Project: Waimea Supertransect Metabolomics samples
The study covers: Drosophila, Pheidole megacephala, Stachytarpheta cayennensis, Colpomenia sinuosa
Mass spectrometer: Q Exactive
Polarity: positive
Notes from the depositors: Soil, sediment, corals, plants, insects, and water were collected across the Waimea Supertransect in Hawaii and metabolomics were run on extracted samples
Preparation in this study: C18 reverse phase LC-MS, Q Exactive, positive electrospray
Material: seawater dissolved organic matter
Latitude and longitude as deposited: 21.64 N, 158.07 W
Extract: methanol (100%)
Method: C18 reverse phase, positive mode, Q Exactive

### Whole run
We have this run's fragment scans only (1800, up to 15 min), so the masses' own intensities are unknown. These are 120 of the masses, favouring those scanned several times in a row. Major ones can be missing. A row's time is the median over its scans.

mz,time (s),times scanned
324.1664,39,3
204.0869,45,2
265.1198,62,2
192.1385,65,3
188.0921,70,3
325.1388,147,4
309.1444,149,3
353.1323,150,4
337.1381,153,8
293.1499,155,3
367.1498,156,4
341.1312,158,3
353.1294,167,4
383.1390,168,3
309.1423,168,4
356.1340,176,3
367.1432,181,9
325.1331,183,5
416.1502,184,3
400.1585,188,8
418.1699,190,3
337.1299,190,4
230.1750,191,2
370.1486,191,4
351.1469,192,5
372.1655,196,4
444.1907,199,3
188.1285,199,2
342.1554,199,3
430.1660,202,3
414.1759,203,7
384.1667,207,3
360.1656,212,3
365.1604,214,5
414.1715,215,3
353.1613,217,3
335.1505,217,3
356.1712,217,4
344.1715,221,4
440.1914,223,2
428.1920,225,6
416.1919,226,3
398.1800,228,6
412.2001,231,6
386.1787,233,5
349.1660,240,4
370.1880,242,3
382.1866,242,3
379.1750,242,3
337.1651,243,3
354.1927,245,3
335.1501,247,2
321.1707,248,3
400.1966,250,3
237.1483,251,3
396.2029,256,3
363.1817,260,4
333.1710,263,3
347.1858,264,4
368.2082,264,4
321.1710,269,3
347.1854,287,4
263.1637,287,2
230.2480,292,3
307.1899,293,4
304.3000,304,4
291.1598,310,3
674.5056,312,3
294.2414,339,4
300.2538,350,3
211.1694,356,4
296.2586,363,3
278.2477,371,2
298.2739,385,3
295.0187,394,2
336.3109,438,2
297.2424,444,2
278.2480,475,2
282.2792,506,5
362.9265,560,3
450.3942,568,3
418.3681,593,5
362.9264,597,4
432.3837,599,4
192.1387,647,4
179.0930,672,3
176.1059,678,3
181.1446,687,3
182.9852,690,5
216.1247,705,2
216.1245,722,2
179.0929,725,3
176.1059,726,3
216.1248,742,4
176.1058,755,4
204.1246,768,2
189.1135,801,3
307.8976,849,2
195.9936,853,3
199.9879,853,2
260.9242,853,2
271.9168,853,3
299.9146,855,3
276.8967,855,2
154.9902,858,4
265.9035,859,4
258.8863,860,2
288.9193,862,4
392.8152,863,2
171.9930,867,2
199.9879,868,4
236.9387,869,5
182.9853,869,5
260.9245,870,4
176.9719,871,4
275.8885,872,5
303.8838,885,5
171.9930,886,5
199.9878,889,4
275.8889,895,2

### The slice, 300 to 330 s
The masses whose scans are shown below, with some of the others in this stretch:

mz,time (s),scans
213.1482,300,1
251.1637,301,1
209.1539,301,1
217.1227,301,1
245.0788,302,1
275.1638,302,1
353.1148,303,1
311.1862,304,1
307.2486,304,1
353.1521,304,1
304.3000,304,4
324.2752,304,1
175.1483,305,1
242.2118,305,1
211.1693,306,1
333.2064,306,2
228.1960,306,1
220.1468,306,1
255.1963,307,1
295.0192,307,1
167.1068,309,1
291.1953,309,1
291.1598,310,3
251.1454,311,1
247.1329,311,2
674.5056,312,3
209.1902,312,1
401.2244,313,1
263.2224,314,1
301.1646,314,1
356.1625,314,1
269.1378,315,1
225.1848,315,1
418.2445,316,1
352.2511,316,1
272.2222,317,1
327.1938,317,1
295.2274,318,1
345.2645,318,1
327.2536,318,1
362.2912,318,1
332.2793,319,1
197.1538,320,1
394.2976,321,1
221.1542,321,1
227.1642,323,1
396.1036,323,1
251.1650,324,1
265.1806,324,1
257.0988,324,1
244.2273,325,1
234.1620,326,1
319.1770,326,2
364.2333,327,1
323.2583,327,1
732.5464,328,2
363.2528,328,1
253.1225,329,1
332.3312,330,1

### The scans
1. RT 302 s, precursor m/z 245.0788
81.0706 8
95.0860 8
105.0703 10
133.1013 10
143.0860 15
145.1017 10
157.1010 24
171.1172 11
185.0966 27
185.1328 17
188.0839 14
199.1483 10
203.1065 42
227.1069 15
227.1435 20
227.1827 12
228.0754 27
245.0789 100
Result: Best ion formula, uncertain: C12H14NaO4+. Estimated probability 0.85.
Assigned peaks:
245.0789 C12H14NaO4+ (precursor)
228.0754 C12H13NaO3+•
188.0839 C12H12O2+•
143.0860 C11H11+
133.1013 C10H13+
105.0703 C8H9+
95.0860 C7H11+
81.0706 C6H9+

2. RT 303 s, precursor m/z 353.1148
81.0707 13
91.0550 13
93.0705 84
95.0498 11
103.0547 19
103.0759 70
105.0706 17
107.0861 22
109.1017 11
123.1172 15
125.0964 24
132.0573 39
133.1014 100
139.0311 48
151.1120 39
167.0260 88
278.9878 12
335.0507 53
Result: Best ion formula, uncertain: C17H22O6P+. Estimated probability 0.72. Likely class: Organic phosphoric acids and derivatives. A better scan would help confirm this.
Assigned peaks:
151.1120 C10H15O+
133.1014 C10H13+
132.0573 C9H8O+•
125.0964 C8H13O+
123.1172 C9H15+
109.1017 C8H13+
107.0861 C8H11+
105.0706 C8H9+
103.0759 C5H11O2+
103.0547 C8H7+
95.0498 C6H7O+
93.0705 C7H9+
91.0550 C7H7+
81.0707 C6H9+
Ranked candidates for C17H21O6P [M+H]+:
COCCOCCOP(=O)(Oc1ccccc1)Oc1ccccc1 (in silico) (0.12)
none of these (0.88)

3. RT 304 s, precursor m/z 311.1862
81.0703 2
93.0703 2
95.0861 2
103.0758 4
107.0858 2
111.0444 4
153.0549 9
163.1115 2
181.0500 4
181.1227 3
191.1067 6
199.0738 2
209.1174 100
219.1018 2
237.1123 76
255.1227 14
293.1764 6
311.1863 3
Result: C17H27O5+; most likely C17H26O5 as [M+H]+. No structure assigned. Estimated probability 0.82.
Assigned peaks:
311.1863 C17H27O5+ (precursor)
293.1764 C17H25O4+
255.1227 C13H19O5+
237.1123 C13H17O4+
209.1174 C12H17O3+
191.1067 C12H15O2+
153.0549 C8H9O3+
111.0444 C6H7O2+

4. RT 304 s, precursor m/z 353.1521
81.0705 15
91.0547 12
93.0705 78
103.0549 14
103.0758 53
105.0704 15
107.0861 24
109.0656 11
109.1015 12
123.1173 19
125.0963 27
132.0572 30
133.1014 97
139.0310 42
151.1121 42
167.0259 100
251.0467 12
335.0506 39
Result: Fragments with one fitting formula: 133.1014 C10H13+, 123.1173 C9H15+, 109.1015 C8H13+, 109.0656 C7H9O+, 107.0861 C8H11+, 105.0704 C8H9+, 103.0549 C8H7+, 93.0705 C7H9+, 91.0547 C7H7+, 81.0705 C6H9+. Ranked ion formulas (unconfirmed): C18H26O5P+ 0.39.

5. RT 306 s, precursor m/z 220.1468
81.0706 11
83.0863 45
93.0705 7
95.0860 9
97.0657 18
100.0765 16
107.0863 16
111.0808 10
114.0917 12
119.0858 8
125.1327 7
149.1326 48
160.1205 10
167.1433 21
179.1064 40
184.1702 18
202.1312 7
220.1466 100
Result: Best ion formula, uncertain: C11H23ClNO+. Estimated probability 0.78.
Assigned peaks:
220.1466 C11H23ClNO+ (precursor)
184.1702 C11H22NO+
125.1327 C9H17+
114.0917 C6H12NO+
111.0808 C7H11O+
107.0863 C8H11+
100.0765 C5H10NO+
97.0657 C6H9O+
95.0860 C7H11+
93.0705 C7H9+
83.0863 C6H11+
81.0706 C6H9+

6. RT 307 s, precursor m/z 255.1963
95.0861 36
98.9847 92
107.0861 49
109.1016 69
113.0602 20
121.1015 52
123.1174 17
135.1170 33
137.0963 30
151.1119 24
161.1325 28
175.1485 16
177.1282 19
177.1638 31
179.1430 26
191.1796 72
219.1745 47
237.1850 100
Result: C15H27O3+; most likely C15H26O3 as [M+H]+. No structure assigned. Estimated probability 0.85.
Assigned peaks:
237.1850 C15H25O2+
219.1745 C15H23O+
191.1796 C14H23+
179.1430 C12H19O+
177.1638 C13H21+
177.1282 C12H17O+
175.1485 C13H19+
161.1325 C12H17+
151.1119 C10H15O+
137.0963 C9H13O+
135.1170 C10H15+
123.1174 C9H15+
121.1015 C9H13+
113.0602 C6H9O2+
109.1016 C8H13+
107.0861 C8H11+
95.0861 C7H11+

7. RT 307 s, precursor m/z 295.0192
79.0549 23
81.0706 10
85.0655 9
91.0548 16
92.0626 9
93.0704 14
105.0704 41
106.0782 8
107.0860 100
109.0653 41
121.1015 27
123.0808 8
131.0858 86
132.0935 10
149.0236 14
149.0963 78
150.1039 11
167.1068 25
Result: Fragments with one fitting formula: 93.0704 C7H9+, 91.0548 C7H7+, 85.0655 C5H9O+, 81.0706 C6H9+, 79.0549 C6H7+. Often a marker: 91.0548 (benzyl or tropylium); isomers are possible. Ranked ion formulas (unconfirmed): C11H12BrN4O+ 0.18.

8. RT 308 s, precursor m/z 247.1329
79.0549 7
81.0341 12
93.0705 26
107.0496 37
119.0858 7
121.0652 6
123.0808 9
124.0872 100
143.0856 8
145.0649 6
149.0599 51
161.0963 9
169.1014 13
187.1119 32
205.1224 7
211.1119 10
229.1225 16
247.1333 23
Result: Ion formula C15H19O3+; adduct and structure open. Estimated probability 1.00.
Assigned peaks:
247.1333 C15H19O3+ (precursor)
229.1225 C15H17O2+
211.1119 C15H15O+
205.1224 C13H17O2+
187.1119 C13H15O+
169.1014 C13H13+
161.0963 C11H13O+
149.0599 C9H9O2+
145.0649 C10H9O+
143.0856 C11H11+
123.0808 C8H11O+
121.0652 C8H9O+
119.0858 C9H11+
107.0496 C7H7O+
93.0705 C7H9+
81.0341 C5H5O+
79.0549 C6H7+

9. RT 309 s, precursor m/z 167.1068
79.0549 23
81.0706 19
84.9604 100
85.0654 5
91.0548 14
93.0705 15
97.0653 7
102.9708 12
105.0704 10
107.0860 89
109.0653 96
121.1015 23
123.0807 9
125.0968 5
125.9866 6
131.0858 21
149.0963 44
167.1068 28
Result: Ion formula C10H15O2+; adduct and structure open. Estimated probability 1.00.
Assigned peaks:
167.1068 C10H15O2+ (precursor)
149.0963 C10H13O+
131.0858 C10H11+
125.0968 C8H13O+
123.0807 C8H11O+
121.1015 C9H13+
109.0653 C7H9O+
107.0860 C8H11+
105.0704 C8H9+
97.0653 C6H9O+
93.0705 C7H9+
91.0548 C7H7+
85.0654 C5H9O+
81.0706 C6H9+
79.0549 C6H7+

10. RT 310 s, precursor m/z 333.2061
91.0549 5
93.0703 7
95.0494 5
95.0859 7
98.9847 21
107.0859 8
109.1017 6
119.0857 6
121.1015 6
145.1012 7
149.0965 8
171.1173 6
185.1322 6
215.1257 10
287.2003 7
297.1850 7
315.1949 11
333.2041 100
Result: Neutral losses: H2O to 315.1949, 2 H2O to 297.1850, CH2O2 to 287.2003. Fragments with one fitting formula: 171.1173 C13H15+, 145.1012 C11H13+, 121.1015 C9H13+, 119.0857 C9H11+, 109.1017 C8H13+, 107.0859 C8H11+, 95.0859 C7H11+, 93.0703 C7H9+, 91.0549 C7H7+. Often a marker: 91.0549 (benzyl or tropylium); isomers are possible.

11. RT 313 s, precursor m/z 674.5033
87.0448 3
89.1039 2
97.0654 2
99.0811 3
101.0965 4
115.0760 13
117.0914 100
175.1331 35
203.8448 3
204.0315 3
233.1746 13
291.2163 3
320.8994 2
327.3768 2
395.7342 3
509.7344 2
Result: Likely PPG (11), CC(O)COC(C)COC(C)COC(C)COC(C)COC(C)COC(C)COC(C)COC(C)COC(C)COC(C)CO (C33H68O12, [M+NH4]+). Estimated probability 0.71. Likely class: Organooxygen compounds.
Assigned peaks:
233.1746 C12H25O4+
175.1331 C9H19O3+
117.0914 C6H13O2+
115.0760 C6H11O2+
101.0965 C6H13O+
Ranked candidates for C33H68O12 [M+NH4]+:
PPG (11), CC(O)COC(C)COC(C)COC(C)COC(C)COC(C)COC(C)COC(C)COC(C)COC(C)COC(C)CO (0.71)
none of these (0.29)

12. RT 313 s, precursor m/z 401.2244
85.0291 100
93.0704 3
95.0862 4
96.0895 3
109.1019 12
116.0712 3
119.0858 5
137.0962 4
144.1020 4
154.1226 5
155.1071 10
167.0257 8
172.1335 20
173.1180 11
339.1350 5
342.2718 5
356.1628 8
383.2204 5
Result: Fragments with one fitting formula: 109.1019 C8H13+, 85.0291 C4H5O2+.

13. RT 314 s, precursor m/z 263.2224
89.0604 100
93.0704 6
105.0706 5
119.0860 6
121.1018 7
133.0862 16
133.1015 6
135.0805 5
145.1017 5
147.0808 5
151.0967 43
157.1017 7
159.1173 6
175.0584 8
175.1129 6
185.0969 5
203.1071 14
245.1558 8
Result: Tentatively 2-[2-(2-octoxyethoxy)ethoxy]ethanol, CCCCCCCCOCCOCCOCCO or a related isomer (C14H30O4, [M+H]+). Estimated probability 0.51. Likely class: Organooxygen compounds.
Assigned peaks:
151.0967 C6H15O4+
133.1015 C10H13+
121.1018 C9H13+
119.0860 C9H11+
105.0706 C8H9+
93.0704 C7H9+
Ranked candidates for C14H30O4 [M+H]+:
2-[2-(2-octoxyethoxy)ethoxy]ethanol, CCCCCCCCOCCOCCOCCO (0.20)
none of these (0.80)

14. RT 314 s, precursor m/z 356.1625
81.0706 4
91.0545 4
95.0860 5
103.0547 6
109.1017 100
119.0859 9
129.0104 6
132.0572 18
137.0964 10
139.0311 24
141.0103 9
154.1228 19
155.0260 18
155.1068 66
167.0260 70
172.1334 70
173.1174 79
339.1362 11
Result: Neutral losses: NH3 to 339.1362. Fragments with one fitting formula: 119.0859 C9H11+, 109.1017 C8H13+, 103.0547 C8H7+, 95.0860 C7H11+. Ranked ion formulas (unconfirmed): C18H27ClNO4+ 0.10.

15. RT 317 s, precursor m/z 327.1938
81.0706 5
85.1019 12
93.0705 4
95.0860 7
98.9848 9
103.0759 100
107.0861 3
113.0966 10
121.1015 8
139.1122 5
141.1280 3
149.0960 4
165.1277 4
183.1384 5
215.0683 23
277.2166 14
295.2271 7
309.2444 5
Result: Best ion formula, uncertain: C14H32O6P+. Estimated probability 0.75.
Assigned peaks:
215.0683 C6H16O6P+
183.1384 C11H19O2+
165.1277 C11H17O+
139.1122 C9H15O+
121.1015 C9H13+
113.0966 C7H13O+
103.0759 C5H11O2+
98.9848 H4O4P+
95.0860 C7H11+
85.1019 C6H13+
81.0706 C6H9+

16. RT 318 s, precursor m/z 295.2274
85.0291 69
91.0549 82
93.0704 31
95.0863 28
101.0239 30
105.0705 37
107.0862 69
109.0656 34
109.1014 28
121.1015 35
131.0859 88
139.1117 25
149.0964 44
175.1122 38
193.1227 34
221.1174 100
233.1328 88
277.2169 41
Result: Ion formula C18H31O3+; adduct and structure open. A better scan would help confirm this. Estimated probability 0.92.
Assigned peaks:
277.2169 C18H29O2+
193.1227 C12H17O2+
149.0964 C10H13O+
139.1117 C9H15O+
131.0859 C10H11+
121.1015 C9H13+
109.1014 C8H13+
109.0656 C7H9O+
107.0862 C8H11+
105.0705 C8H9+
101.0239 C4H5O3+
95.0863 C7H11+
93.0704 C7H9+
91.0549 C7H7+
85.0291 C4H5O2+

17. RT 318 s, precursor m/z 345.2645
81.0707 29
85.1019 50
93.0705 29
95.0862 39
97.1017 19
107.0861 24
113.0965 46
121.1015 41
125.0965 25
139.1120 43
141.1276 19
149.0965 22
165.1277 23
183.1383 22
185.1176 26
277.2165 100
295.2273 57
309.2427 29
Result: Tentatively the lipid FA 18:1;O3 methyl ester (C19H36O5, [M+H]+). Estimated probability 0.54.
Assigned peaks:
309.2427 C19H33O3+
295.2273 C18H31O3+
277.2165 C18H29O2+
185.1176 C10H17O3+
183.1383 C11H19O2+
165.1277 C11H17O+
149.0965 C10H13O+
141.1276 C9H17O+
139.1120 C9H15O+
125.0965 C8H13O+
121.1015 C9H13+
113.0965 C7H13O+
107.0861 C8H11+
97.1017 C7H13+
95.0862 C7H11+
93.0705 C7H9+
85.1019 C6H13+
81.0707 C6H9+

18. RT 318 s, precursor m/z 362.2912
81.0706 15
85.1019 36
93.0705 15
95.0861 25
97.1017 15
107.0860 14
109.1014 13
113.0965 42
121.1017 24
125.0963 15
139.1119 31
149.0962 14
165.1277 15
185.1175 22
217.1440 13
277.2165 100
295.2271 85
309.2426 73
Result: Appears at about the same time as scan 17, and together they fit one molecule, C19H36O5, as [M+H]+ there and [M+NH4]+ here. Tentatively the lipid FA 18:1;O3 methyl ester (C19H36O5, [M+NH4]+). Estimated probability 0.56.
Assigned peaks:
309.2426 C19H33O3+
295.2271 C18H31O3+
277.2165 C18H29O2+
217.1440 C11H21O4+
185.1175 C10H17O3+
165.1277 C11H17O+
149.0962 C10H13O+
139.1119 C9H15O+
125.0963 C8H13O+
121.1017 C9H13+
113.0965 C7H13O+
109.1014 C8H13+
107.0860 C8H11+
97.1017 C7H13+
95.0861 C7H11+
93.0705 C7H9+
85.1019 C6H13+
81.0706 C6H9+

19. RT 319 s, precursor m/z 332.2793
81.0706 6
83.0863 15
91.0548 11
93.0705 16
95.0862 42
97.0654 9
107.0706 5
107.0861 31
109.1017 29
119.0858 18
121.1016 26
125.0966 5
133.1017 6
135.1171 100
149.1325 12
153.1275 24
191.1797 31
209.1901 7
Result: C18H38NO4+; most likely C18H34O4 as [M+NH4]+. No structure assigned. Estimated probability 0.89.
Assigned peaks:
153.1275 C10H17O+
149.1325 C11H17+
135.1171 C10H15+
133.1017 C10H13+
125.0966 C8H13O+
121.1016 C9H13+
119.0858 C9H11+
109.1017 C8H13+
107.0861 C8H11+
107.0706 C4H11O3+
97.0654 C6H9O+
95.0862 C7H11+
93.0705 C7H9+
91.0548 C7H7+
83.0863 C6H11+
81.0706 C6H9+
Ranked candidates for C18H34O4 [M+NH4]+:
CC(C)CC(C)(C#CC(C)(CC(C)C)OCCO)OCCO (0.29)
none of these (0.71)

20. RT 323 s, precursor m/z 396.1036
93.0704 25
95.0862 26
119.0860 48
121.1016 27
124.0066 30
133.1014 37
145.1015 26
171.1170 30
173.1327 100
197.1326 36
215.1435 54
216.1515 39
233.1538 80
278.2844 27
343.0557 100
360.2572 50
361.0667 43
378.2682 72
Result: Neutral losses: H2O + NH3 to 361.0667. Fragments with one fitting formula: 173.1327 C13H17+, 171.1170 C13H15+, 145.1015 C11H13+, 133.1014 C10H13+, 121.1016 C9H13+, 119.0860 C9H11+, 95.0862 C7H11+, 93.0704 C7H9+. Ranked ion formulas (unconfirmed): C19H23ClNO4S+ 0.15.

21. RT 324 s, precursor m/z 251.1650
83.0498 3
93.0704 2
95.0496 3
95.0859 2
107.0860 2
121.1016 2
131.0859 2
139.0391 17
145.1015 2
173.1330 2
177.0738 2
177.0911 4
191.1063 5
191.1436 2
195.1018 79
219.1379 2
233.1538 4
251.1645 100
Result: Tentatively 3,5-Di-Tert-Butyl-4-Hydroxybenzoic Acid, CC(C)(C)c1cc(C(=O)O)cc(C(C)(C)C)c1O (C15H22O3, [M+H]+). Estimated probability 0.55. Likely class: Benzene and substituted derivatives.
Assigned peaks:
251.1645 C15H23O3+ (precursor)
233.1538 C15H21O2+
195.1018 C11H15O3+
191.1063 C12H15O2+
177.0911 C11H13O2+
139.0391 C7H7O3+
Ranked candidates for C15H22O3 [M+H]+:
3,5-Di-Tert-Butyl-4-Hydroxybenzoic Acid, CC(C)(C)c1cc(C(=O)O)cc(C(C)(C)C)c1O (0.55)
none of these (0.45)

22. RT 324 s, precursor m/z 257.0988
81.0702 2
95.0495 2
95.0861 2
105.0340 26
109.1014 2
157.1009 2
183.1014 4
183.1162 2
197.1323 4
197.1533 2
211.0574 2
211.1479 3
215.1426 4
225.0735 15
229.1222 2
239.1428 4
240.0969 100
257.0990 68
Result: C16H17OS+; most likely C16H16OS as [M+H]+. No structure assigned. Estimated probability 0.87.
Assigned peaks:
257.0990 C16H17OS+ (precursor)
240.0969 C16H16S+•
225.0735 C15H13S+
105.0340 C7H5O+
Ranked candidates for C16H16OS [M+H]+:
3-ethyl-8-methyl-6H-benzo[c]thiochromene 5-oxide, CCc1ccc2c(c1)S(=O)Cc1cc(C)ccc1-2 (0.04)
2,9,9-trimethylthioxanthene 10-oxide, Cc1ccc2c(c1)C(C)(C)c1ccccc1S2=O (0.03)
CCc1ccc2c(c1)S(=O)c1cc(CC)ccc1-2 (in silico) (0.03)
none of these (0.90)

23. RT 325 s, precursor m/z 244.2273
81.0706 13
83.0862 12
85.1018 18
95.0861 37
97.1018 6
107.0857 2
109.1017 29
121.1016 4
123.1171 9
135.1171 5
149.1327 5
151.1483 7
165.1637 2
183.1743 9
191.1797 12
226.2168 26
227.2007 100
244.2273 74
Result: Tentatively N-lauroylethanolamine, CCCCCCCCCCCC(=O)NCCO or a related isomer (C14H29NO2, [M+H]+). Estimated probability 0.51. Likely class: Organonitrogen compounds.
Assigned peaks:
244.2273 C14H30NO2+ (precursor)
227.2007 C14H27O2+
226.2168 C14H28NO+
191.1797 C14H23+
183.1743 C12H23O+
151.1483 C11H19+
149.1327 C11H17+
123.1171 C9H15+
121.1016 C9H13+
109.1017 C8H13+
97.1018 C7H13+
95.0861 C7H11+
85.1018 C6H13+
83.0862 C6H11+
81.0706 C6H9+

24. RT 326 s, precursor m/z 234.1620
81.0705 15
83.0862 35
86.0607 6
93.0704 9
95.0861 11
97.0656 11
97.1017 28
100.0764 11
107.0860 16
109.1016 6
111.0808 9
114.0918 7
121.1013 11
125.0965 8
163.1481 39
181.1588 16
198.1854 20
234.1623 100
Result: Best ion formula, uncertain: C12H25ClNO+. A better scan would help confirm this. Estimated probability 0.77.
Assigned peaks:
234.1623 C12H25ClNO+ (precursor)
198.1854 C12H24NO+
125.0965 C8H13O+
121.1013 C9H13+
114.0918 C6H12NO+
111.0808 C7H11O+
109.1016 C8H13+
107.0860 C8H11+
100.0764 C5H10NO+
97.1017 C7H13+
97.0656 C6H9O+
95.0861 C7H11+
93.0704 C7H9+
86.0607 C4H8NO+
83.0862 C6H11+
81.0705 C6H9+

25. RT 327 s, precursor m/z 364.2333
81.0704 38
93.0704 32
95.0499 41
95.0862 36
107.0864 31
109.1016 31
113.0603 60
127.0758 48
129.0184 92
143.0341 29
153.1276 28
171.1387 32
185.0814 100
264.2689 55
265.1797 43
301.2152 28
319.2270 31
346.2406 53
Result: Fragments with one fitting formula: 109.1016 C8H13+, 107.0864 C8H11+, 95.0862 C7H11+, 95.0499 C6H7O+, 93.0704 C7H9+, 81.0704 C6H9+.

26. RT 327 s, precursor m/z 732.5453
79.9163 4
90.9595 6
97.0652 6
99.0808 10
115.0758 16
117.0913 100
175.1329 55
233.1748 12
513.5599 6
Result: Likely PPG (12), CC(O)COC(C)COC(C)COC(C)COC(C)COC(C)COC(C)COC(C)COC(C)COC(C)COC(C)COC(C)CO (C36H74O13, [M+NH4]+). Estimated probability 0.78. Likely class: Organooxygen compounds.
Assigned peaks:
233.1748 C12H25O4+
175.1329 C9H19O3+
117.0913 C6H13O2+
115.0758 C6H11O2+
99.0808 C6H11O+
97.0652 C6H9O+
Ranked candidates for C36H74O13 [M+NH4]+:
PPG (12), CC(O)COC(C)COC(C)COC(C)COC(C)COC(C)COC(C)COC(C)COC(C)COC(C)COC(C)COC(C)CO (0.78)
none of these (0.22)

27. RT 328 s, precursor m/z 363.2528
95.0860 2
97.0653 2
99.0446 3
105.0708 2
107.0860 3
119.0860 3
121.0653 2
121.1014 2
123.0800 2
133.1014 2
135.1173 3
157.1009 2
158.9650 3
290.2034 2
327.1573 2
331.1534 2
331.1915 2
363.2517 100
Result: Best ion formula, uncertain: C22H35O4+. Estimated probability 0.82.
Assigned peaks:
363.2517 C22H35O4+ (precursor)
290.2034 C22H26+•
157.1009 C12H13+
135.1173 C10H15+
133.1014 C10H13+
123.0800 C8H11O+
121.1014 C9H13+
121.0653 C8H9O+
119.0860 C9H11+
107.0860 C8H11+
105.0708 C8H9+
99.0446 C5H7O2+
97.0653 C6H9O+
95.0860 C7H11+
Ranked candidates for C22H34O4 [M+H]+:
CC(C)OC1C(O)CCC2(C)C1CCC1C3CCC(=O)C3(C)CC(=O)C12 (0.14)
C=C1CCC(O)C2(C)CCC3=C(C(C)C)C(OC(C)=O)CC3(C)CC12O (0.05)
CCC1C2C(OC(C)O)CC3=CC(=O)CCC3(C)C2CCC1(C)C(C)=O (0.03)
none of these (0.78)

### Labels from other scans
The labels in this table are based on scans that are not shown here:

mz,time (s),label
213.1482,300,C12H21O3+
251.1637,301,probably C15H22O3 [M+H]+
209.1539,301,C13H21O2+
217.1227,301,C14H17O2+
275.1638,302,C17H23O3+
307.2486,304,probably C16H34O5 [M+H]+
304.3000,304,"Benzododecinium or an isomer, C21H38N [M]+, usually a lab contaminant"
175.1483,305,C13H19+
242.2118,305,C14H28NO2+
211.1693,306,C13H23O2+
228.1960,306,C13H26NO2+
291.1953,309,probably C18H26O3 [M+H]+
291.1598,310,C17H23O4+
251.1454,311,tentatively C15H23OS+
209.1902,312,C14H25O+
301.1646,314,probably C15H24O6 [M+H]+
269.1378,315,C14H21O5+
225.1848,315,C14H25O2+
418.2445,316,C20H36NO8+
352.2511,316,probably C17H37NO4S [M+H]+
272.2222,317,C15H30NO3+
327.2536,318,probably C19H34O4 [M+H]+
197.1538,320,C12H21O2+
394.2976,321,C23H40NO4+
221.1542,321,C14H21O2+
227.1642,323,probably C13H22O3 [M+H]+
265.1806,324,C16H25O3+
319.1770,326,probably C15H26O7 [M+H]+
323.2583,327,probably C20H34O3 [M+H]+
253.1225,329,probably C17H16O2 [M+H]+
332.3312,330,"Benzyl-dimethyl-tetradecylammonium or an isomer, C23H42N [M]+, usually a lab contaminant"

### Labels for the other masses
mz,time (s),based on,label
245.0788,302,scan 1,tentatively C12H14NaO4+
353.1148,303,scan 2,tentatively C17H22O6P+
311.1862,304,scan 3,probably C17H26O5 [M+H]+
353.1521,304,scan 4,unlabelled
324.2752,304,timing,probably [M+NH4]+ of the molecule that gives 307.2486 (C16H34O5)
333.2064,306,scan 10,unlabelled
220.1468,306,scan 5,tentatively C11H23ClNO+
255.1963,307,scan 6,probably C15H26O3 [M+H]+
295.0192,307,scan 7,unlabelled
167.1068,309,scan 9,C10H15O2+
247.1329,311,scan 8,C15H19O3+
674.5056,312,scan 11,"likely PPG (11), C33H68O12 [M+NH4]+, usually a lab contaminant"
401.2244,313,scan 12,unlabelled
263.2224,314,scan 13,"tentatively 2-[2-(2-octoxyethoxy)ethoxy]ethanol or an isomer, C14H30O4 [M+H]+, usually a lab contaminant"
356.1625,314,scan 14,unlabelled
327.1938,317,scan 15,tentatively C14H32O6P+
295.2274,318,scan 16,probably C18H31O3+
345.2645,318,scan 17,"tentatively FA 18:1;O3 methyl ester, C19H36O5 [M+H]+"
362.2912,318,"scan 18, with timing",probably [M+NH4]+ of the molecule that gives 345.2645 (tentatively FA 18:1;O3 methyl ester)
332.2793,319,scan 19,probably C18H34O4 [M+NH4]+
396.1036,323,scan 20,unlabelled
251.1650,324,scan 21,"tentatively 3,5-Di-Tert-Butyl-4-Hydroxybenzoic Acid, C15H22O3 [M+H]+, usually a lab contaminant"
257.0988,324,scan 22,probably C16H16OS [M+H]+
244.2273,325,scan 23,"tentatively N-lauroylethanolamine or an isomer, C14H29NO2 [M+H]+"
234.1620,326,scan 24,tentatively C12H25ClNO+
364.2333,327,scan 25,unlabelled
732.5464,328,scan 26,"likely PPG (12), C36H74O13 [M+NH4]+, usually a lab contaminant"
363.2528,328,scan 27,tentatively C22H35O4+

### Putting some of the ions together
- At 304 s, 2 masses probably come from one molecule, C16H34O5: 307.2486 [M+H]+ and 324.2752 [M+NH4]+.
- At 318 s, 2 masses probably come from one molecule, tentatively FA 18:1;O3 methyl ester (C19H36O5): 345.2645 [M+H]+ and 362.2912 [M+NH4]+.